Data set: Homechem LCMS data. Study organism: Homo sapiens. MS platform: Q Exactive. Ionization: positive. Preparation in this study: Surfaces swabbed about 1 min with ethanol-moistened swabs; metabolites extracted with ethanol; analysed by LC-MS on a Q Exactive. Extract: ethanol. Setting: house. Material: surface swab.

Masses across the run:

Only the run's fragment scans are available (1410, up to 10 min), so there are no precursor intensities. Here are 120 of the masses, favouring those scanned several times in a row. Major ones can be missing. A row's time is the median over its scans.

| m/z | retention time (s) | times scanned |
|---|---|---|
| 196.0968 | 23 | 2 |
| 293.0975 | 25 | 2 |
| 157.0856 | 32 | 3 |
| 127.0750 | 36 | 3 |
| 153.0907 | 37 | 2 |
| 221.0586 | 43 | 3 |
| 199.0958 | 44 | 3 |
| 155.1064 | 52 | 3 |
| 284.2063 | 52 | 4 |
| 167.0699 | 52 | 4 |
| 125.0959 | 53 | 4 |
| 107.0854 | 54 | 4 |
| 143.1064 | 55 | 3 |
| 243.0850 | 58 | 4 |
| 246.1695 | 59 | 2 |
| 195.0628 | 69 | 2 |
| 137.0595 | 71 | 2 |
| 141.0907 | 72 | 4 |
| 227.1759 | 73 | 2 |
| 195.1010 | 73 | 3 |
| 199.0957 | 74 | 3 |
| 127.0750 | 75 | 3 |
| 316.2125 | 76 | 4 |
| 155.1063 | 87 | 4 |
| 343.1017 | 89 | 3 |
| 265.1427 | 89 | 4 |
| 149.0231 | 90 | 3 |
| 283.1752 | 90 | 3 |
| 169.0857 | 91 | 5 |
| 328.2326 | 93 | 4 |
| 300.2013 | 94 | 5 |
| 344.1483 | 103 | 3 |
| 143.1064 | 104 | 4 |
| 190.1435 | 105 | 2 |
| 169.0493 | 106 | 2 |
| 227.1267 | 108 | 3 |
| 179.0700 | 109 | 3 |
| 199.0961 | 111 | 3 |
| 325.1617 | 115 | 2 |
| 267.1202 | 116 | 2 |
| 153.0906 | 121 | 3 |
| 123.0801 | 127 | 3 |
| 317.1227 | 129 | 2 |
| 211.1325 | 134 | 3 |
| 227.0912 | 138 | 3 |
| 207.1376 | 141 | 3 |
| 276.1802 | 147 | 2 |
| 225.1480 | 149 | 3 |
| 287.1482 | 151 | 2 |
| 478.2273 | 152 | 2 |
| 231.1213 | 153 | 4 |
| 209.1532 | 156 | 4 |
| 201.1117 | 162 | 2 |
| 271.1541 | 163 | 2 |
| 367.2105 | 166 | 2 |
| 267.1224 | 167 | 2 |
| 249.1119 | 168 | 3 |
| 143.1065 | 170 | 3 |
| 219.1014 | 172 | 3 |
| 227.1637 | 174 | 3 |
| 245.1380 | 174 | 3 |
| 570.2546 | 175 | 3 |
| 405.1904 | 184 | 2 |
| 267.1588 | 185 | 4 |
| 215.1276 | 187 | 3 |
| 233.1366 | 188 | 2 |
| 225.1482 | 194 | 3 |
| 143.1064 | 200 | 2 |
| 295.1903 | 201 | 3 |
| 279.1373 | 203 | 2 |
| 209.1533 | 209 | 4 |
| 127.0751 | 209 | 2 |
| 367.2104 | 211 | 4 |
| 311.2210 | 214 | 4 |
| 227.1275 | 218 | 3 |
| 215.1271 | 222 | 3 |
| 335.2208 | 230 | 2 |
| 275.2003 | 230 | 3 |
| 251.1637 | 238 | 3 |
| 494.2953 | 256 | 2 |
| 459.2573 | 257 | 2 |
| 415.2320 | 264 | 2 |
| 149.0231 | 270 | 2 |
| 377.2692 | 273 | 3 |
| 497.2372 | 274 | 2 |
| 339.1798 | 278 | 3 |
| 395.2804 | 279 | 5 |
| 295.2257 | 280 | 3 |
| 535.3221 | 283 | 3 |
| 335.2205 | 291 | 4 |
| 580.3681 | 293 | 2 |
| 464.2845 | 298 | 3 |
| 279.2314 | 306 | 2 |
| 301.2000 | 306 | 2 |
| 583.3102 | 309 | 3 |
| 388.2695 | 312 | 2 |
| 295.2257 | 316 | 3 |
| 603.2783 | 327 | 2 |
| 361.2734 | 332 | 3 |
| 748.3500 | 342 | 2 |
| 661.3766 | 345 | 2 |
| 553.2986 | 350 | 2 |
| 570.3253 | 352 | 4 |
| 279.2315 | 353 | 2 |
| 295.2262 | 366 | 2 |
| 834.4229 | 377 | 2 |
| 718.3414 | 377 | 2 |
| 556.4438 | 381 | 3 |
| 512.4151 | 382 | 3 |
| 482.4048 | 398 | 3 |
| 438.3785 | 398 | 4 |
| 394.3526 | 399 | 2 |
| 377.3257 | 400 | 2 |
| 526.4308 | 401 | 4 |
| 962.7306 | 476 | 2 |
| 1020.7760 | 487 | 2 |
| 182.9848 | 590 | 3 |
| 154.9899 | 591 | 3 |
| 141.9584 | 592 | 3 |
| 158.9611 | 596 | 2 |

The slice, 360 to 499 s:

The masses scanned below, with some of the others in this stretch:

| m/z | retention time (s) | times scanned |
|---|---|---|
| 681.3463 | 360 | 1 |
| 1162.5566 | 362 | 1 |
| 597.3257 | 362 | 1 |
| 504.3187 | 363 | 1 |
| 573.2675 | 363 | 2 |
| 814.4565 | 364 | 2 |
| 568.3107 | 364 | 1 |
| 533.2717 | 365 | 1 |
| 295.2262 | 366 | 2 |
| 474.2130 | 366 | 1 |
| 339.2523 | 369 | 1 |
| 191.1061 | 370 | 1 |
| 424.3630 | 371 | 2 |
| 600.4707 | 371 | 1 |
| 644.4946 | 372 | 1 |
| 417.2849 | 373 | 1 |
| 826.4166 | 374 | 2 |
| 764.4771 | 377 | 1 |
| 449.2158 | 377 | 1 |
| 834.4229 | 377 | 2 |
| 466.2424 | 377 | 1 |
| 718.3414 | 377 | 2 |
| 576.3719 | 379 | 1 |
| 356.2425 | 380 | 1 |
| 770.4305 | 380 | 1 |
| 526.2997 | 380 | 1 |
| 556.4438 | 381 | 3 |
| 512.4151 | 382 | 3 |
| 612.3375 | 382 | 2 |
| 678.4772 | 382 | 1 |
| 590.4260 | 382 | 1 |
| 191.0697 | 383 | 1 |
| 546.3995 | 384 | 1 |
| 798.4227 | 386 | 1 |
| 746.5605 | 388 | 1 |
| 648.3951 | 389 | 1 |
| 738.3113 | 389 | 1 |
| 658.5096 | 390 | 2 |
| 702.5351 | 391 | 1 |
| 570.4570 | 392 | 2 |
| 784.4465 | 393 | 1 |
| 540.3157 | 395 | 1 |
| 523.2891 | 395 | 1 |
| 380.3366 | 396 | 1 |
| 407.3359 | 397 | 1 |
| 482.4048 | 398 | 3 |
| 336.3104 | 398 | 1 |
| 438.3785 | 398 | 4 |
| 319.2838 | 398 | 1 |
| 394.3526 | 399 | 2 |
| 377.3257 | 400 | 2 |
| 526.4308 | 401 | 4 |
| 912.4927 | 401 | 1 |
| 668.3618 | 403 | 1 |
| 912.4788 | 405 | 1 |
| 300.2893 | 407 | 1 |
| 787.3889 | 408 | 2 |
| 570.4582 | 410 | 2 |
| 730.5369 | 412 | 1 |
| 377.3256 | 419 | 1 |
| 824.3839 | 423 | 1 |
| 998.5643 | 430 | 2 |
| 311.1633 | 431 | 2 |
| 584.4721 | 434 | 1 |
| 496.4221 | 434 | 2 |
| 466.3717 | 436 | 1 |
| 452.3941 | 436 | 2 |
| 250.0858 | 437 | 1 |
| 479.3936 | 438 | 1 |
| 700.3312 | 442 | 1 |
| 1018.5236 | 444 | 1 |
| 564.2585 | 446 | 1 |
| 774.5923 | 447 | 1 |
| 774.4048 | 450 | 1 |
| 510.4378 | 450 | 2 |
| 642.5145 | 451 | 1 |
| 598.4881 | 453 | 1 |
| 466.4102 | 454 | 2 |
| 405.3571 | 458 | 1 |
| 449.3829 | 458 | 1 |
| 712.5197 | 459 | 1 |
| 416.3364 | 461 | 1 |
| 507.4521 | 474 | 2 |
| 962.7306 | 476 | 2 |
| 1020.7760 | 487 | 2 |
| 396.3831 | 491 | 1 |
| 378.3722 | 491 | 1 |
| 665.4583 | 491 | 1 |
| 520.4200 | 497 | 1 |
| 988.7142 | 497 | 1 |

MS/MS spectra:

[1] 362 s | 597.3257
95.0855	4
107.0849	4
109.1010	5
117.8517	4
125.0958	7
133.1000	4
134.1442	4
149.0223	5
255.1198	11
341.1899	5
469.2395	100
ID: Tentative composition C26H54NaO11S+. This ion alone may not settle the call.

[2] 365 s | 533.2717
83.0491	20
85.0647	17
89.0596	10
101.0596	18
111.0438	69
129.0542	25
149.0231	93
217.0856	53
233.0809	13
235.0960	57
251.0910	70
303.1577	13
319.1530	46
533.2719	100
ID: Tentative composition C27H42NaO9+. The call may need more than this one scan. Estimated probability 0.66.
Peak formulas, by exact mass:
- m/z 533.2719 precursor
- m/z 319.1530 C18H23O5+
- m/z 303.1577 C18H23O4+
- m/z 251.0910 C13H15O5+
- m/z 235.0960 C13H15O4+
- m/z 233.0809 C13H13O4+
- m/z 217.0856 C13H13O3+
- m/z 149.0231 C8H5O3+
- m/z 129.0542 C6H9O3+
- m/z 111.0438 C6H7O2+
- m/z 101.0596 C5H9O2+
- m/z 89.0596 C4H9O2+
- m/z 85.0647 C5H9O+
- m/z 83.0491 C5H7O+

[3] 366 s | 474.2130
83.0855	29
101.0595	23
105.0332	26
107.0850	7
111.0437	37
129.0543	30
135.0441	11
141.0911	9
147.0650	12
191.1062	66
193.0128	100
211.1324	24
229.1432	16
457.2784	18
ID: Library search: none. Ranked ion formulas (unconfirmed): C25H32NO8+, score 0.23. Fragments with one fitting formula: 147.0650 C6H11O4+, 141.0911 C8H13O2+, 129.0543 C6H9O3+, 111.0437 C6H7O2+, 107.0850 C8H11+, 101.0595 C5H9O2+, 83.0855 C6H11+.

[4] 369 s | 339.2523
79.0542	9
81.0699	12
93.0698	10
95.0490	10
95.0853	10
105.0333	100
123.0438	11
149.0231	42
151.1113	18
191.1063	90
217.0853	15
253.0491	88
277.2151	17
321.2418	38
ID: A weak lead: FA 18:3;O ester of ethylene glycol, C20H34O4, [M+H]+.

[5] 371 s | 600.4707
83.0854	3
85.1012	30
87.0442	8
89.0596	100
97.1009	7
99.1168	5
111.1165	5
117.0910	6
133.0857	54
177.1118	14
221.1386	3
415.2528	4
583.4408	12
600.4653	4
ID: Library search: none. No formula scored well. Fragments with one fitting formula: 133.0857 C6H13O3+, 117.0910 C6H13O2+, 99.1168 C7H15+, 97.1009 C7H13+, 89.0596 C4H9O2+, 87.0442 C4H7O2+, 85.1012 C6H13+. Often a marker: 133.0857 (polyethylene glycol unit), 89.0596 (polyethylene glycol unit); isomers are possible.

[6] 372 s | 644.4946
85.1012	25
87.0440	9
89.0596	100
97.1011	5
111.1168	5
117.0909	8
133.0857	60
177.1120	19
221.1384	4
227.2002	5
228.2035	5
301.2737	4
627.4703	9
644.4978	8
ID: [M+NH4]+ of C32H66O11; a weak lead is CCCCCCCCCCCCOCCOCCOCCOCCOCCOCCOCCOCCOCCOCCO or something close to it. Estimated probability 0.66. Class: Organooxygen compounds.
Peak formulas, by exact mass:
- m/z 644.4978 precursor
- m/z 301.2737 C18H37O3+
- m/z 227.2002 C14H27O2+
- m/z 221.1384 C10H21O5+
- m/z 177.1120 C8H17O4+
- m/z 133.0857 C6H13O3+
- m/z 117.0909 C6H13O2+
- m/z 111.1168 C8H15+
- m/z 97.1011 C7H13+
- m/z 89.0596 C4H9O2+
- m/z 87.0440 C4H7O2+
- m/z 85.1012 C6H13+

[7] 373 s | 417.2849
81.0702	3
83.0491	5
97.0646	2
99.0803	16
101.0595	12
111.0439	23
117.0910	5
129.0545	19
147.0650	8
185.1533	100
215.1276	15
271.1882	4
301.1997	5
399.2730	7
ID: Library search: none. Ranked ion formulas (unconfirmed): C22H41O7+, score 0.79; C23H37N4O3+, score 0.21. If right, neutral C22H40O7, [M+H]+. Under C22H41O7+: fragment formulas: 399.2730 C22H39O6+, 301.1997 C16H29O5+, 215.1276 C11H19O4+, 185.1533 C11H21O2+, 147.0650 C6H11O4+, 129.0545 C6H9O3+, 117.0910 C6H13O2+, 111.0439 C6H7O2+, 101.0595 C5H9O2+, 99.0803 C6H11O+, 83.0491 C5H7O+.

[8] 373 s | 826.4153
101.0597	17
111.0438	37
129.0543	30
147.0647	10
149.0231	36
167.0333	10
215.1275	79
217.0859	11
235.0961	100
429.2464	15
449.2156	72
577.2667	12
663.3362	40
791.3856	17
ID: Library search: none. No formula scored well. Fragments with one fitting formula: 129.0543 C6H9O3+, 111.0438 C6H7O2+, 101.0597 C5H9O2+.

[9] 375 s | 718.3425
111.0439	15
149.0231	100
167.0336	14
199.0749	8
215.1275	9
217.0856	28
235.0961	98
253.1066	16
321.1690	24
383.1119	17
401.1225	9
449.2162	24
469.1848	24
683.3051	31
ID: Ion C37H52NO13+, likely [M+NH4]+ of C37H48O13; structure open. Estimated probability 0.82.
Peak formulas, by exact mass:
- m/z 683.3051 C37H47O12+ loss of H2O + NH3
- m/z 469.1848 C26H29O8+
- m/z 449.2162 C24H33O8+
- m/z 401.1225 C21H21O8+
- m/z 383.1119 C21H19O7+
- m/z 321.1690 C18H25O5+
- m/z 253.1066 C13H17O5+
- m/z 235.0961 C13H15O4+
- m/z 217.0856 C13H13O3+
- m/z 215.1275 C11H19O4+
- m/z 199.0749 C13H11O2+
- m/z 167.0336 C8H7O4+
- m/z 149.0231 C8H5O3+
- m/z 111.0439 C6H7O2+

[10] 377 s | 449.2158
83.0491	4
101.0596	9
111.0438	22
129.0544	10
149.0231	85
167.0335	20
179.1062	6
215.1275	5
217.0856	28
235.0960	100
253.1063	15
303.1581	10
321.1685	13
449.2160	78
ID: Tentative composition C24H33O8+. Estimated probability 0.83.
Peak formulas, by exact mass:
- m/z 449.2160 precursor
- m/z 321.1685 C18H25O5+
- m/z 303.1581 C18H23O4+
- m/z 253.1063 C13H17O5+
- m/z 235.0960 C13H15O4+
- m/z 217.0856 C13H13O3+
- m/z 215.1275 C11H19O4+
- m/z 179.1062 C11H15O2+
- m/z 167.0335 C8H7O4+
- m/z 149.0231 C8H5O3+
- m/z 129.0544 C6H9O3+
- m/z 111.0438 C6H7O2+
- m/z 101.0596 C5H9O2+
- m/z 83.0491 C5H7O+

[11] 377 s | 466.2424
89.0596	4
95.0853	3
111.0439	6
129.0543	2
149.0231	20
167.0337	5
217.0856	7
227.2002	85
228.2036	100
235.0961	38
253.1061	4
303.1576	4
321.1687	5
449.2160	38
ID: Ion C24H36NO8+, likely [M+NH4]+ of C24H32O8; structure open. Estimated probability 0.90.
Peak formulas, by exact mass:
- m/z 449.2160 C24H33O8+ loss of NH3
- m/z 321.1687 C18H25O5+
- m/z 253.1061 C13H17O5+
- m/z 235.0961 C13H15O4+
- m/z 227.2002 C14H27O2+
- m/z 217.0856 C13H13O3+
- m/z 167.0337 C8H7O4+
- m/z 149.0231 C8H5O3+
- m/z 111.0439 C6H7O2+
- m/z 89.0596 C4H9O2+

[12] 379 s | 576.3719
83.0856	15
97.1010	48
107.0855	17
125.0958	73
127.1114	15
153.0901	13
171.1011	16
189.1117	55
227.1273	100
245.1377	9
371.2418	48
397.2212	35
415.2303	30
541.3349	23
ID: Tentative composition C29H54NO10+.
Peak formulas, by exact mass:
- m/z 541.3349 C29H49O9+ loss of H2O + NH3
- m/z 415.2303 C21H35O8+
- m/z 371.2418 C20H35O6+
- m/z 245.1377 C12H21O5+
- m/z 227.1273 C12H19O4+
- m/z 189.1117 C9H17O4+
- m/z 171.1011 C9H15O3+
- m/z 153.0901 C9H13O2+
- m/z 127.1114 C8H15O+
- m/z 125.0958 C8H13O+
- m/z 107.0855 C8H11+
- m/z 97.1010 C7H13+
- m/z 83.0856 C6H11+

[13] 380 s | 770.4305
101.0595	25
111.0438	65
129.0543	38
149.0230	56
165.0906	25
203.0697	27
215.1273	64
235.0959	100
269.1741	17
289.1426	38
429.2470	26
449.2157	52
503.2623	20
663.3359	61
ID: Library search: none. No formula scored well. Fragments with one fitting formula: 129.0543 C6H9O3+, 111.0438 C6H7O2+, 101.0595 C5H9O2+.

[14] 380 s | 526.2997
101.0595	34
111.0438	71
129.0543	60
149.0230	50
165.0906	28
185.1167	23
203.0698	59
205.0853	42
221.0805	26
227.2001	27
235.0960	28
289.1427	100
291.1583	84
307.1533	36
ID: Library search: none. Ranked ion formulas (unconfirmed): C27H44NO9+, score 0.85. Under C27H44NO9+: fragments: 307.1533 C17H23O5+, 291.1583 C17H23O4+, 289.1427 C17H21O4+, 235.0960 C13H15O4+, 227.2001 C14H27O2+, 221.0805 C12H13O4+, 205.0853 C12H13O3+, 203.0698 C12H11O3+, 185.1167 C10H17O3+, 165.0906 C10H13O2+, 149.0230 C8H5O3+, 129.0543 C6H9O3+, 111.0438 C6H7O2+, 101.0595 C5H9O2+.

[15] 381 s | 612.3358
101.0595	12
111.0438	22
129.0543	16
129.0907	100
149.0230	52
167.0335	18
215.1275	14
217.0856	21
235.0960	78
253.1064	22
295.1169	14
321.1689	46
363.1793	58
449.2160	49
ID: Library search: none. Ranked ion formulas (unconfirmed): C31H50NO11+, score 0.36. Fragments with one fitting formula: 129.0907 C7H13O2+, 129.0543 C6H9O3+, 111.0438 C6H7O2+, 101.0595 C5H9O2+.

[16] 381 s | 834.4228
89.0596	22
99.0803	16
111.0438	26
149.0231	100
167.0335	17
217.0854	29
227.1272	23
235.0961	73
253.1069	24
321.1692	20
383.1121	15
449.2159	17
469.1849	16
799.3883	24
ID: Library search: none. No formula scored well. Fragments with one fitting formula: 111.0438 C6H7O2+, 99.0803 C6H11O+, 89.0596 C4H9O2+. Often a marker: 89.0596 (polyethylene glycol unit); isomers are possible.

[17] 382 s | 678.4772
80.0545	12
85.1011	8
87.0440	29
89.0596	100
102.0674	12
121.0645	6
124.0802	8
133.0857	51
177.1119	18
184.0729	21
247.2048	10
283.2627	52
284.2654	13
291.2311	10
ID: [M+NH4]+ of C35H64O11; a weak lead is CCCCCCCCCc1ccc(OCCOCCOCCOCCOCCOCCOCCOCCOCCOCCO)cc1 or something close to it. Estimated probability 0.51.
Ranked candidates for C35H64O11 [M+NH4]+:
- CCCCCCCCCc1ccc(OCCOCCOCCOCCOCCOCCOCCOCCOCCOCCO)cc1 0.17
- CCCCCCC(C)(C)c1ccc(OCCOCCOCCOCCOCCOCCOCCOCCOCCOCCO)cc1 0.14
- CC(C)CC(C)CC(C)c1ccc(OCCOCCOCCOCCOCCOCCOCCOCCOCCOCCO)cc1 0.06
- other 0.63
Peak formulas, by exact mass:
- m/z 291.2311 C19H31O2+
- m/z 283.2627 C18H35O2+
- m/z 247.2048 C17H27O+
- m/z 177.1119 C8H17O4+
- m/z 133.0857 C6H13O3+
- m/z 121.0645 C8H9O+
- m/z 89.0596 C4H9O2+
- m/z 87.0440 C4H7O2+
- m/z 85.1011 C6H13+

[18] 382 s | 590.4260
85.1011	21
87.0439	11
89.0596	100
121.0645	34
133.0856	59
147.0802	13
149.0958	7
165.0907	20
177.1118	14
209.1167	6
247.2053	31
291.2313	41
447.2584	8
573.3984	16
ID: [M+NH4]+ of C31H56O9; a weak lead is CCCCCCCCCc1ccc(OCCOCCOCCOCCOCCOCCOCCOCCO)cc1 or something close to it. Estimated probability 0.52. Class: Phenol ethers.
Ranked candidates for C31H56O9 [M+NH4]+:
- CCCCCCCCCc1ccc(OCCOCCOCCOCCOCCOCCOCCOCCO)cc1 0.30
- CCCCCCC(C)(C)c1ccc(OCCOCCOCCOCCOCCOCCOCCOCCO)cc1 0.20
- other 0.50
Peak formulas, by exact mass:
- m/z 573.3984 C31H57O9+ loss of NH3
- m/z 447.2584 C22H39O9+
- m/z 291.2313 C19H31O2+
- m/z 247.2053 C17H27O+
- m/z 209.1167 C12H17O3+
- m/z 165.0907 C10H13O2+
- m/z 149.0958 C10H13O+
- m/z 147.0802 C10H11O+
- m/z 121.0645 C8H9O+
- m/z 87.0439 C4H7O2+
- m/z 85.1011 C6H13+

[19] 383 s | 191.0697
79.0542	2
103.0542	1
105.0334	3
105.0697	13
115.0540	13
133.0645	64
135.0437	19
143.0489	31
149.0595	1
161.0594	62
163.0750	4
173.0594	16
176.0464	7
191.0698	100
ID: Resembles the [M+H-H2O]+ spectrum of Sinapyl alcohol (COc1cc(C=CCO)cc(OC)c1O, m/z 193.0859); the precursor differs by -H2. (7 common, 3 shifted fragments) That gives C11H11O3+. The formula is firmer than the structure.
Peak formulas, by exact mass:
- m/z 191.0698 precursor
- m/z 176.0464 C10H8O3+•
- m/z 163.0750 C10H11O2+ loss of CO
- m/z 161.0594 C10H9O2+ loss of CH2O
- m/z 149.0595 C9H9O2+ loss of C2H2O
- m/z 143.0489 C10H7O+ loss of CH4O2
- m/z 135.0437 C8H7O2+ loss of C3H4O
- m/z 133.0645 C9H9O+ loss of C2H2O2
- m/z 115.0540 C9H7+ loss of C2H4O3
- m/z 105.0697 C8H9+ loss of C3H2O3
- m/z 103.0542 C8H7+ loss of C3H4O3
- m/z 79.0542 C6H7+

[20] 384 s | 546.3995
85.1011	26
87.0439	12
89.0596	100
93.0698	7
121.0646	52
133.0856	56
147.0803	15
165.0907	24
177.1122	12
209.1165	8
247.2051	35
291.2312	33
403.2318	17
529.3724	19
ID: [M+NH4]+ of C29H52O8; a weak lead is CCCCCCCCCc1ccc(OCCOCCOCCOCCOCCOCCOCCO)cc1 or something close to it. Estimated probability 0.52. Class: Benzene and substituted derivatives.
Ranked candidates for C29H52O8 [M+NH4]+:
- CCCCCCCCCc1ccc(OCCOCCOCCOCCOCCOCCOCCO)cc1 0.22
- CCCCCCC(C)(C)c1ccc(OCCOCCOCCOCCOCCOCCOCCO)cc1 0.18
- other 0.60
Peak formulas, by exact mass:
- m/z 529.3724 C29H53O8+ loss of NH3
- m/z 403.2318 C20H35O8+
- m/z 291.2312 C19H31O2+
- m/z 247.2051 C17H27O+
- m/z 209.1165 C12H17O3+
- m/z 165.0907 C10H13O2+
- m/z 147.0803 C10H11O+
- m/z 121.0646 C8H9O+
- m/z 93.0698 C7H9+
- m/z 87.0439 C4H7O2+
- m/z 85.1011 C6H13+

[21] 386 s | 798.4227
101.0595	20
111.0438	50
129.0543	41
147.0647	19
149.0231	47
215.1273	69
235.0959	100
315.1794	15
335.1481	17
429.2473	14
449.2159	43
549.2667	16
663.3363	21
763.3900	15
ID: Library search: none. No formula scored well. Fragments with one fitting formula: 129.0543 C6H9O3+, 111.0438 C6H7O2+, 101.0595 C5H9O2+.

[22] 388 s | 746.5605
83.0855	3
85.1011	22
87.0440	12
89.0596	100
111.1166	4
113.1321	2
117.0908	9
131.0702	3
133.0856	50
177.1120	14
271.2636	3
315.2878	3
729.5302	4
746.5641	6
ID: [M+NH4]+ of C37H76O13; a weak lead is CCCCCCCCCCCCCOCCOCCOCCOCCOCCOCCOCCOCCOCCOCCOCCOCCO or something close to it. Estimated probability 0.51.
Ranked candidates for C37H76O13 [M+NH4]+:
- CCCCCCCCCCCCCOCCOCCOCCOCCOCCOCCOCCOCCOCCOCCOCCOCCO 0.37
- CC(C)CCCCCCCCCCOCCOCCOCCOCCOCCOCCOCCOCCOCCOCCOCCOCCO 0.04
- other 0.59
Peak formulas, by exact mass:
- m/z 746.5641 precursor
- m/z 177.1120 C8H17O4+
- m/z 133.0856 C6H13O3+
- m/z 117.0908 C6H13O2+
- m/z 89.0596 C4H9O2+
- m/z 87.0440 C4H7O2+
- m/z 85.1011 C6H13+

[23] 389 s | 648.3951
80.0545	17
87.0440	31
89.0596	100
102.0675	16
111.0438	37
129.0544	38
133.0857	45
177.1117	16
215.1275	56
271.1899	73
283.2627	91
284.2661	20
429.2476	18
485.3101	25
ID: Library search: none. Ranked ion formulas (unconfirmed): C32H58NO12+, score 0.61. If right, neutral C32H54O12, [M+NH4]+. Under C32H58NO12+: assigned ions: 485.3101 C26H45O8+, 429.2476 C22H37O8+, 283.2627 C18H35O2+, 271.1899 C15H27O4+, 215.1275 C11H19O4+, 177.1117 C8H17O4+, 133.0857 C6H13O3+, 129.0544 C6H9O3+, 111.0438 C6H7O2+, 89.0596 C4H9O2+, 87.0440 C4H7O2+.

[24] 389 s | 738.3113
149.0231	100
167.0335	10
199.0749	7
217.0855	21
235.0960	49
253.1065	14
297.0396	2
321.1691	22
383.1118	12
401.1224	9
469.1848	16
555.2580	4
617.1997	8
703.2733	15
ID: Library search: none. Ranked ion formulas (unconfirmed): C39H48NO13+, score 0.64. Under C39H48NO13+: assigned ions: 703.2733 C39H43O12+, 555.2580 C31H39O9+, 469.1848 C26H29O8+, 401.1224 C21H21O8+, 383.1118 C21H19O7+, 321.1691 C18H25O5+, 253.1065 C13H17O5+, 235.0960 C13H15O4+, 217.0855 C13H13O3+, 199.0749 C13H11O2+, 167.0335 C8H7O4+, 149.0231 C8H5O3+. Neutral losses: H2O + NH3 to 703.2733.

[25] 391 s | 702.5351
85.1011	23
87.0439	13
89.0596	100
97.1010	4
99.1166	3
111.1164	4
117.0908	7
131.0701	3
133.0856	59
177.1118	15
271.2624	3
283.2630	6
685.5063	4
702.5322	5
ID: Ion C35H76NO12+, likely [M+NH4]+ of C35H72O12; structure open. Estimated probability 0.80. Class: Organooxygen compounds.
Ranked candidates for C35H72O12 [M+NH4]+:
- CCCCCCCCCCCCCOCCOCCOCCOCCOCCOCCOCCOCCOCCOCCOCCO 0.47
- CC(C)CCCCCCCCCCOCCOCCOCCOCCOCCOCCOCCOCCOCCOCCOCCO 0.04
- other 0.49
Peak formulas, by exact mass:
- m/z 702.5322 precursor
- m/z 685.5063 C35H73O12+ loss of NH3
- m/z 283.2630 C18H35O2+
- m/z 177.1118 C8H17O4+
- m/z 133.0856 C6H13O3+
- m/z 117.0908 C6H13O2+
- m/z 97.1010 C7H13+
- m/z 89.0596 C4H9O2+
- m/z 87.0439 C4H7O2+
- m/z 85.1011 C6H13+

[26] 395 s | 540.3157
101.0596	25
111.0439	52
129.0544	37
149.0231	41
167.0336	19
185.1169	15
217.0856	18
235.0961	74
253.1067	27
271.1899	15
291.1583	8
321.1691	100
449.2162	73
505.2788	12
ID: Tentative composition C28H46NO9+. Estimated probability 0.78.
Peak formulas, by exact mass:
- m/z 505.2788 C28H41O8+ loss of H2O + NH3
- m/z 321.1691 C18H25O5+
- m/z 291.1583 C17H23O4+
- m/z 271.1899 C15H27O4+
- m/z 253.1067 C13H17O5+
- m/z 235.0961 C13H15O4+
- m/z 217.0856 C13H13O3+
- m/z 185.1169 C10H17O3+
- m/z 167.0336 C8H7O4+
- m/z 149.0231 C8H5O3+
- m/z 129.0544 C6H9O3+
- m/z 111.0439 C6H7O2+
- m/z 101.0596 C5H9O2+

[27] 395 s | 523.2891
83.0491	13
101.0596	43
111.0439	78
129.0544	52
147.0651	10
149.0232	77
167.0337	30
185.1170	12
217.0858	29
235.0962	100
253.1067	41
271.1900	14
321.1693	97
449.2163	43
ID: Tentative composition C28H43O9+. Estimated probability 0.78.
Peak formulas, by exact mass:
- m/z 449.2163 C24H33O8+ loss of C4H10O
- m/z 321.1693 C18H25O5+
- m/z 271.1900 C15H27O4+
- m/z 253.1067 C13H17O5+
- m/z 235.0962 C13H15O4+
- m/z 217.0858 C13H13O3+
- m/z 185.1170 C10H17O3+
- m/z 167.0337 C8H7O4+
- m/z 149.0232 C8H5O3+
- m/z 147.0651 C6H11O4+
- m/z 129.0544 C6H9O3+
- m/z 111.0439 C6H7O2+
- m/z 101.0596 C5H9O2+
- m/z 83.0491 C5H7O+

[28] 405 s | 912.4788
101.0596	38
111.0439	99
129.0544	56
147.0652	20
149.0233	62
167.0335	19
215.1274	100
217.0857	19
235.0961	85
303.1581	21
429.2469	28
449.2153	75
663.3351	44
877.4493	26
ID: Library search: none. No formula scored well. Fragments with one fitting formula: 147.0652 C6H11O4+, 129.0544 C6H9O3+, 111.0439 C6H7O2+, 101.0596 C5H9O2+.

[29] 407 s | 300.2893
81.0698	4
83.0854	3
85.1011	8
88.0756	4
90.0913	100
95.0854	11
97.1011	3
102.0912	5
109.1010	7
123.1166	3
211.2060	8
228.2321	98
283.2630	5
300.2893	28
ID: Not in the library, but it fragments like a known compound (CCCCCCCCCCCCCCCCC(=O)OCC(C)(C)N) offset by -42.0470 = -C3H6. (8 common, 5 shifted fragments) That gives C18H37NO2 ([M+H]+). Reads as C3H6 fewer (shorter chain). The formula is firmer than the structure.
Peak formulas, by exact mass:
- m/z 300.2893 precursor
- m/z 283.2630 C18H35O2+ loss of NH3
- m/z 228.2321 C14H30NO+ loss of C4H8O
- m/z 211.2060 C14H27O+ loss of C4H11NO
- m/z 123.1166 C9H15+
- m/z 109.1010 C8H13+
- m/z 102.0912 C5H12NO+
- m/z 97.1011 C7H13+
- m/z 95.0854 C7H11+
- m/z 90.0913 C4H12NO+
- m/z 88.0756 C4H10NO+
- m/z 85.1011 C6H13+
- m/z 83.0854 C6H11+
- m/z 81.0698 C6H9+

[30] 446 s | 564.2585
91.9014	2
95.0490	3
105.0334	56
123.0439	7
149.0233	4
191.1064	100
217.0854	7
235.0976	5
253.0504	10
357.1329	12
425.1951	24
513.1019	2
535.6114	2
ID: Ion C32H38NO8+, likely [M+NH4]+ of C32H34O8; structure open. Estimated probability 0.97.
Peak formulas, by exact mass:
- m/z 425.1951 C25H29O6+
- m/z 357.1329 C20H21O6+
- m/z 217.0854 C13H13O3+
- m/z 191.1064 C12H15O2+
- m/z 149.0233 C8H5O3+
- m/z 123.0439 C7H7O2+
- m/z 105.0334 C7H5O+

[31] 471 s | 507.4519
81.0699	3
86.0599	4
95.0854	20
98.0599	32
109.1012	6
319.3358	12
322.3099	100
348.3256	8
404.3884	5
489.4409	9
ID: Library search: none. Ranked ion formulas (unconfirmed): C31H59N2O3+, score 0.84. If right, neutral C31H58N2O3, [M+H]+. Under C31H59N2O3+: assigned product ions: 489.4409 C31H57N2O2+, 404.3884 C27H50NO+, 348.3256 C23H42NO+, 322.3099 C21H40NO+, 319.3358 C23H43+, 109.1012 C8H13+, 98.0599 C5H8NO+, 95.0854 C7H11+, 86.0599 C4H8NO+.

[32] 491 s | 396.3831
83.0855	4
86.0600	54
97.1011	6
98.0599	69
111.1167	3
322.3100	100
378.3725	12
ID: Ion C25H50NO2+, likely [M+H]+ of C25H49NO2; structure open. Estimated probability 0.81. Class: Pyrrolidines.
Peak formulas, by exact mass:
- m/z 378.3725 C25H48NO+ loss of H2O
- m/z 322.3100 C21H40NO+ loss of C4H10O
- m/z 98.0599 C5H8NO+
- m/z 97.1011 C7H13+
- m/z 86.0600 C4H8NO+
- m/z 83.0855 C6H11+

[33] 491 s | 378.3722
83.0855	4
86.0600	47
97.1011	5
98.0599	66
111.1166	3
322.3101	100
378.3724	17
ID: Comes out with scan 32, and the two masses fit one molecule, C25H49NO2, as [M+H]+ there and [M+H-H2O]+ here. The ion is then C25H48NO+.
Peak formulas, by exact mass:
- m/z 378.3724 precursor
- m/z 322.3101 C21H40NO+ loss of C4H8
- m/z 98.0599 C5H8NO+
- m/z 97.1011 C7H13+
- m/z 86.0600 C4H8NO+

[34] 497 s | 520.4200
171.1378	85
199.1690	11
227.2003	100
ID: Ion formula C28H58NO7+; adduct and structure open. Estimated probability 0.99.
Peak formulas, by exact mass:
- m/z 227.2003 C14H27O2+
- m/z 199.1690 C12H23O2+
- m/z 171.1378 C10H19O2+

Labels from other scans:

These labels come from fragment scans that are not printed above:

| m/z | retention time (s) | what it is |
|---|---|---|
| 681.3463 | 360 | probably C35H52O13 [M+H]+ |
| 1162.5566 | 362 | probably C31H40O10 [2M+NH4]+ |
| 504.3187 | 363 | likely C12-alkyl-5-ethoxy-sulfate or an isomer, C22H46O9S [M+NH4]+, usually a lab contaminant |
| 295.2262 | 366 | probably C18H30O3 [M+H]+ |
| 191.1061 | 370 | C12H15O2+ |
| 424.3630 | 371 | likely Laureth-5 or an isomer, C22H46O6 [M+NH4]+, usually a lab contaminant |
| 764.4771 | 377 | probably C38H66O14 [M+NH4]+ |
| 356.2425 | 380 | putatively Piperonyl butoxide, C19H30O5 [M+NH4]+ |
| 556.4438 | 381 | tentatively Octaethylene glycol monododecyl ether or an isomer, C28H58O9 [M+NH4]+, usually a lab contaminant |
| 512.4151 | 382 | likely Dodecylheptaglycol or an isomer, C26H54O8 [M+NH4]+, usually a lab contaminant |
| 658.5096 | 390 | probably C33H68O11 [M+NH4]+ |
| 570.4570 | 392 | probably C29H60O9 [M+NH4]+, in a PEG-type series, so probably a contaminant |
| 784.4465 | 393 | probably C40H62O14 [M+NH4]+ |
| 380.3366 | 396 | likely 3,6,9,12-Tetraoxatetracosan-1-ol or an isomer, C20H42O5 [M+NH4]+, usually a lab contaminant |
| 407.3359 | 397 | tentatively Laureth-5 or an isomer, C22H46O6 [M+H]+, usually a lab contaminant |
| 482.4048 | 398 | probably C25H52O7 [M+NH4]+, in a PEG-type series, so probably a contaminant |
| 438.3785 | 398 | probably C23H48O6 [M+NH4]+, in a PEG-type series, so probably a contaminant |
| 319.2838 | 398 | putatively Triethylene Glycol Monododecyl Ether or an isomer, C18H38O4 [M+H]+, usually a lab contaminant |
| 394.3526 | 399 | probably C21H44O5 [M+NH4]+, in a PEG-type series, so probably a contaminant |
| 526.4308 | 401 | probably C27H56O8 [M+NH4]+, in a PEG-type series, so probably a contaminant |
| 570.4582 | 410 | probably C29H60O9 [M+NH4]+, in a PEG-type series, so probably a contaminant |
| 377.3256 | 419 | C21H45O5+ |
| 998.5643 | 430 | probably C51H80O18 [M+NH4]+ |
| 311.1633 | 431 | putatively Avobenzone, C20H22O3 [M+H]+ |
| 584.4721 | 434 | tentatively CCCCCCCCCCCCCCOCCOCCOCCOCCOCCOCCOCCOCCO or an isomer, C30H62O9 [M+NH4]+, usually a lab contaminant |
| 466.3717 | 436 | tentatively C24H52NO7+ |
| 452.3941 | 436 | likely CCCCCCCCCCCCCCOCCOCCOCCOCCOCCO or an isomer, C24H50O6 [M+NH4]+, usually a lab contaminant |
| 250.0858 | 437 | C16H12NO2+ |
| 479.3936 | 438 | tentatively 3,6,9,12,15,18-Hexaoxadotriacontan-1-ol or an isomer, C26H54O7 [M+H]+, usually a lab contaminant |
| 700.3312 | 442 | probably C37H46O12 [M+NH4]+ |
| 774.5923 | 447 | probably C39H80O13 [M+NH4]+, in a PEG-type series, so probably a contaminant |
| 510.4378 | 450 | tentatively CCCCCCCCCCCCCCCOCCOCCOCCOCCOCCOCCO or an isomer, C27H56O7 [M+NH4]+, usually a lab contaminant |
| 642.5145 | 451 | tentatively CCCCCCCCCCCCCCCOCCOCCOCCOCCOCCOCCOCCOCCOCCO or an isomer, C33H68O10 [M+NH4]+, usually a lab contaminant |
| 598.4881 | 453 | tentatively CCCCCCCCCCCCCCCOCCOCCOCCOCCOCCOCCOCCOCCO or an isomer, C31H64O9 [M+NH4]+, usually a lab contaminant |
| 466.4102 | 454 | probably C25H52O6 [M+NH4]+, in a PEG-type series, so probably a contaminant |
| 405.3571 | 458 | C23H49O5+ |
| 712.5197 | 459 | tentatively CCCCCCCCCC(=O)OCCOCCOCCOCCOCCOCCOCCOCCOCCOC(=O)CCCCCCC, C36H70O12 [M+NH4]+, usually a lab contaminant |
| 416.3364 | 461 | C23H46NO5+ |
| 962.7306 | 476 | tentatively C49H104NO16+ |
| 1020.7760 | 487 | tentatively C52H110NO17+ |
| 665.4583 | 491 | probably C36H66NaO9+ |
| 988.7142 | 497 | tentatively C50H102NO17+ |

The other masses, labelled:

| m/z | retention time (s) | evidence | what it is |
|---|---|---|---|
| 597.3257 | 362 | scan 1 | tentatively C26H54NaO11S+ |
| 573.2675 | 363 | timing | probably [M+H]+ of the molecule that gives 1162.5566 (C31H40O10) |
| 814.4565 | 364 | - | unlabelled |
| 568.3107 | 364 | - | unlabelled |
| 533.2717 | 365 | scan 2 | tentatively C27H42NaO9+ |
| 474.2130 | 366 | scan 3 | unlabelled |
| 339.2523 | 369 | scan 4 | tentatively FA 18:3;O ester of ethylene glycol, C20H34O4 [M+H]+ |
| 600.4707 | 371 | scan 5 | unlabelled |
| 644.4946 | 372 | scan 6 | tentatively CCCCCCCCCCCCOCCOCCOCCOCCOCCOCCOCCOCCOCCOCCO or an isomer, C32H66O11 [M+NH4]+, usually a lab contaminant |
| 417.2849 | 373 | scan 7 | unlabelled |
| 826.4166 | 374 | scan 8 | unlabelled |
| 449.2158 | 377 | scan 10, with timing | probably [M+H]+ of the molecule that gives 466.2424 (C24H32O8) |
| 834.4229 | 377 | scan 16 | unlabelled |
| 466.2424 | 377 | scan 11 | probably C24H32O8 [M+NH4]+ |
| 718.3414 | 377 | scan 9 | probably C37H48O13 [M+NH4]+ |
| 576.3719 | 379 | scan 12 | tentatively C29H54NO10+ |
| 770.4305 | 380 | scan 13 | unlabelled |
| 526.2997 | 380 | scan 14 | unlabelled |
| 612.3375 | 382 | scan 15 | unlabelled |
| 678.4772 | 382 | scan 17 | tentatively CCCCCCCCCc1ccc(OCCOCCOCCOCCOCCOCCOCCOCCOCCOCCO)cc1 or an isomer, C35H64O11 [M+NH4]+, usually a lab contaminant |
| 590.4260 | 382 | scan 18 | tentatively CCCCCCCCCc1ccc(OCCOCCOCCOCCOCCOCCOCCOCCO)cc1 or an isomer, C31H56O9 [M+NH4]+, usually a lab contaminant |
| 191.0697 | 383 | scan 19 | C11H11O3+ |
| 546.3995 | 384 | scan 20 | tentatively CCCCCCCCCc1ccc(OCCOCCOCCOCCOCCOCCOCCO)cc1 or an isomer, C29H52O8 [M+NH4]+, usually a lab contaminant |
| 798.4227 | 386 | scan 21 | unlabelled |
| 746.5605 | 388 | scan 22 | tentatively CCCCCCCCCCCCCOCCOCCOCCOCCOCCOCCOCCOCCOCCOCCOCCOCCO or an isomer, C37H76O13 [M+NH4]+, usually a lab contaminant |
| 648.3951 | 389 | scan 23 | unlabelled |
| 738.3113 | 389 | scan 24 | unlabelled |
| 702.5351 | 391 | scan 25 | probably C35H72O12 [M+NH4]+ |
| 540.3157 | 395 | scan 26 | tentatively C28H46NO9+ |
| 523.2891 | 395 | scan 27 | tentatively C28H43O9+ |
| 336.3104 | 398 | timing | probably [M+NH4]+ of the molecule that gives 319.2838 (putatively Triethylene Glycol Monododecyl Ether or an isomer), usually a lab contaminant |
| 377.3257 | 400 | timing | probably [M+H]+ of the molecule that gives 394.3526 (C21H44O5), in a PEG-type series, so probably a contaminant |
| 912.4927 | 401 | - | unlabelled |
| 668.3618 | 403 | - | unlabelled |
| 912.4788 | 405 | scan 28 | unlabelled |
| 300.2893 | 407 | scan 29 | probably C18H37NO2 [M+H]+ |
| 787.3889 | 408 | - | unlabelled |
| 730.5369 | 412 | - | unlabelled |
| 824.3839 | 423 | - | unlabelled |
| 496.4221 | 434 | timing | probably [M+NH4]+ of the molecule that gives 479.3936 (tentatively 3,6,9,12,15,18-Hexaoxadotriacontan-1-ol or an isomer), usually a lab contaminant |
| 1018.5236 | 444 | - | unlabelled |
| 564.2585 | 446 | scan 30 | probably C32H34O8 [M+NH4]+ |
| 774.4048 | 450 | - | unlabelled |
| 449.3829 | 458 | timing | probably [M+H]+ of the molecule that gives 466.4102 (C25H52O6), in a PEG-type series, so probably a contaminant |
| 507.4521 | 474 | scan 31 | unlabelled |
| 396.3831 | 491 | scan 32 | probably C25H49NO2 [M+H]+ |
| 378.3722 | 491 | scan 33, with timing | probably [M+H-H2O]+ of the molecule that gives 396.3831 (C25H49NO2) |
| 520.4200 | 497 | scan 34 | C28H58NO7+ |

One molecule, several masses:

- At 362 s, 2 masses probably come from one molecule, C31H40O10: 1162.5566 [2M+NH4]+ and 573.2675 [M+H]+.
- At 377 s, 2 masses probably come from one molecule, C24H32O8: 466.2424 [M+NH4]+ and 449.2158 [M+H]+.
- At 398 s, 2 masses probably come from one molecule, putatively Triethylene Glycol Monododecyl Ether or an isomer (C18H38O4), usually a lab contaminant: 319.2838 [M+H]+ and 336.3104 [M+NH4]+.
- At 399 s, 2 masses probably come from one molecule, C21H44O5, in a PEG-type series, so probably a contaminant: 394.3526 [M+NH4]+ and 377.3257 [M+H]+.
- At 438 s, 2 masses probably come from one molecule, tentatively 3,6,9,12,15,18-Hexaoxadotriacontan-1-ol or an isomer (C26H54O7), usually a lab contaminant: 479.3936 [M+H]+ and 496.4221 [M+NH4]+.
- At 454 s, 2 masses probably come from one molecule, C25H52O6, in a PEG-type series, so probably a contaminant: 466.4102 [M+NH4]+ and 449.3829 [M+H]+.
- At 491 s, 2 masses probably come from one molecule, C25H49NO2: 396.3831 [M+H]+ and 378.3722 [M+H-H2O]+.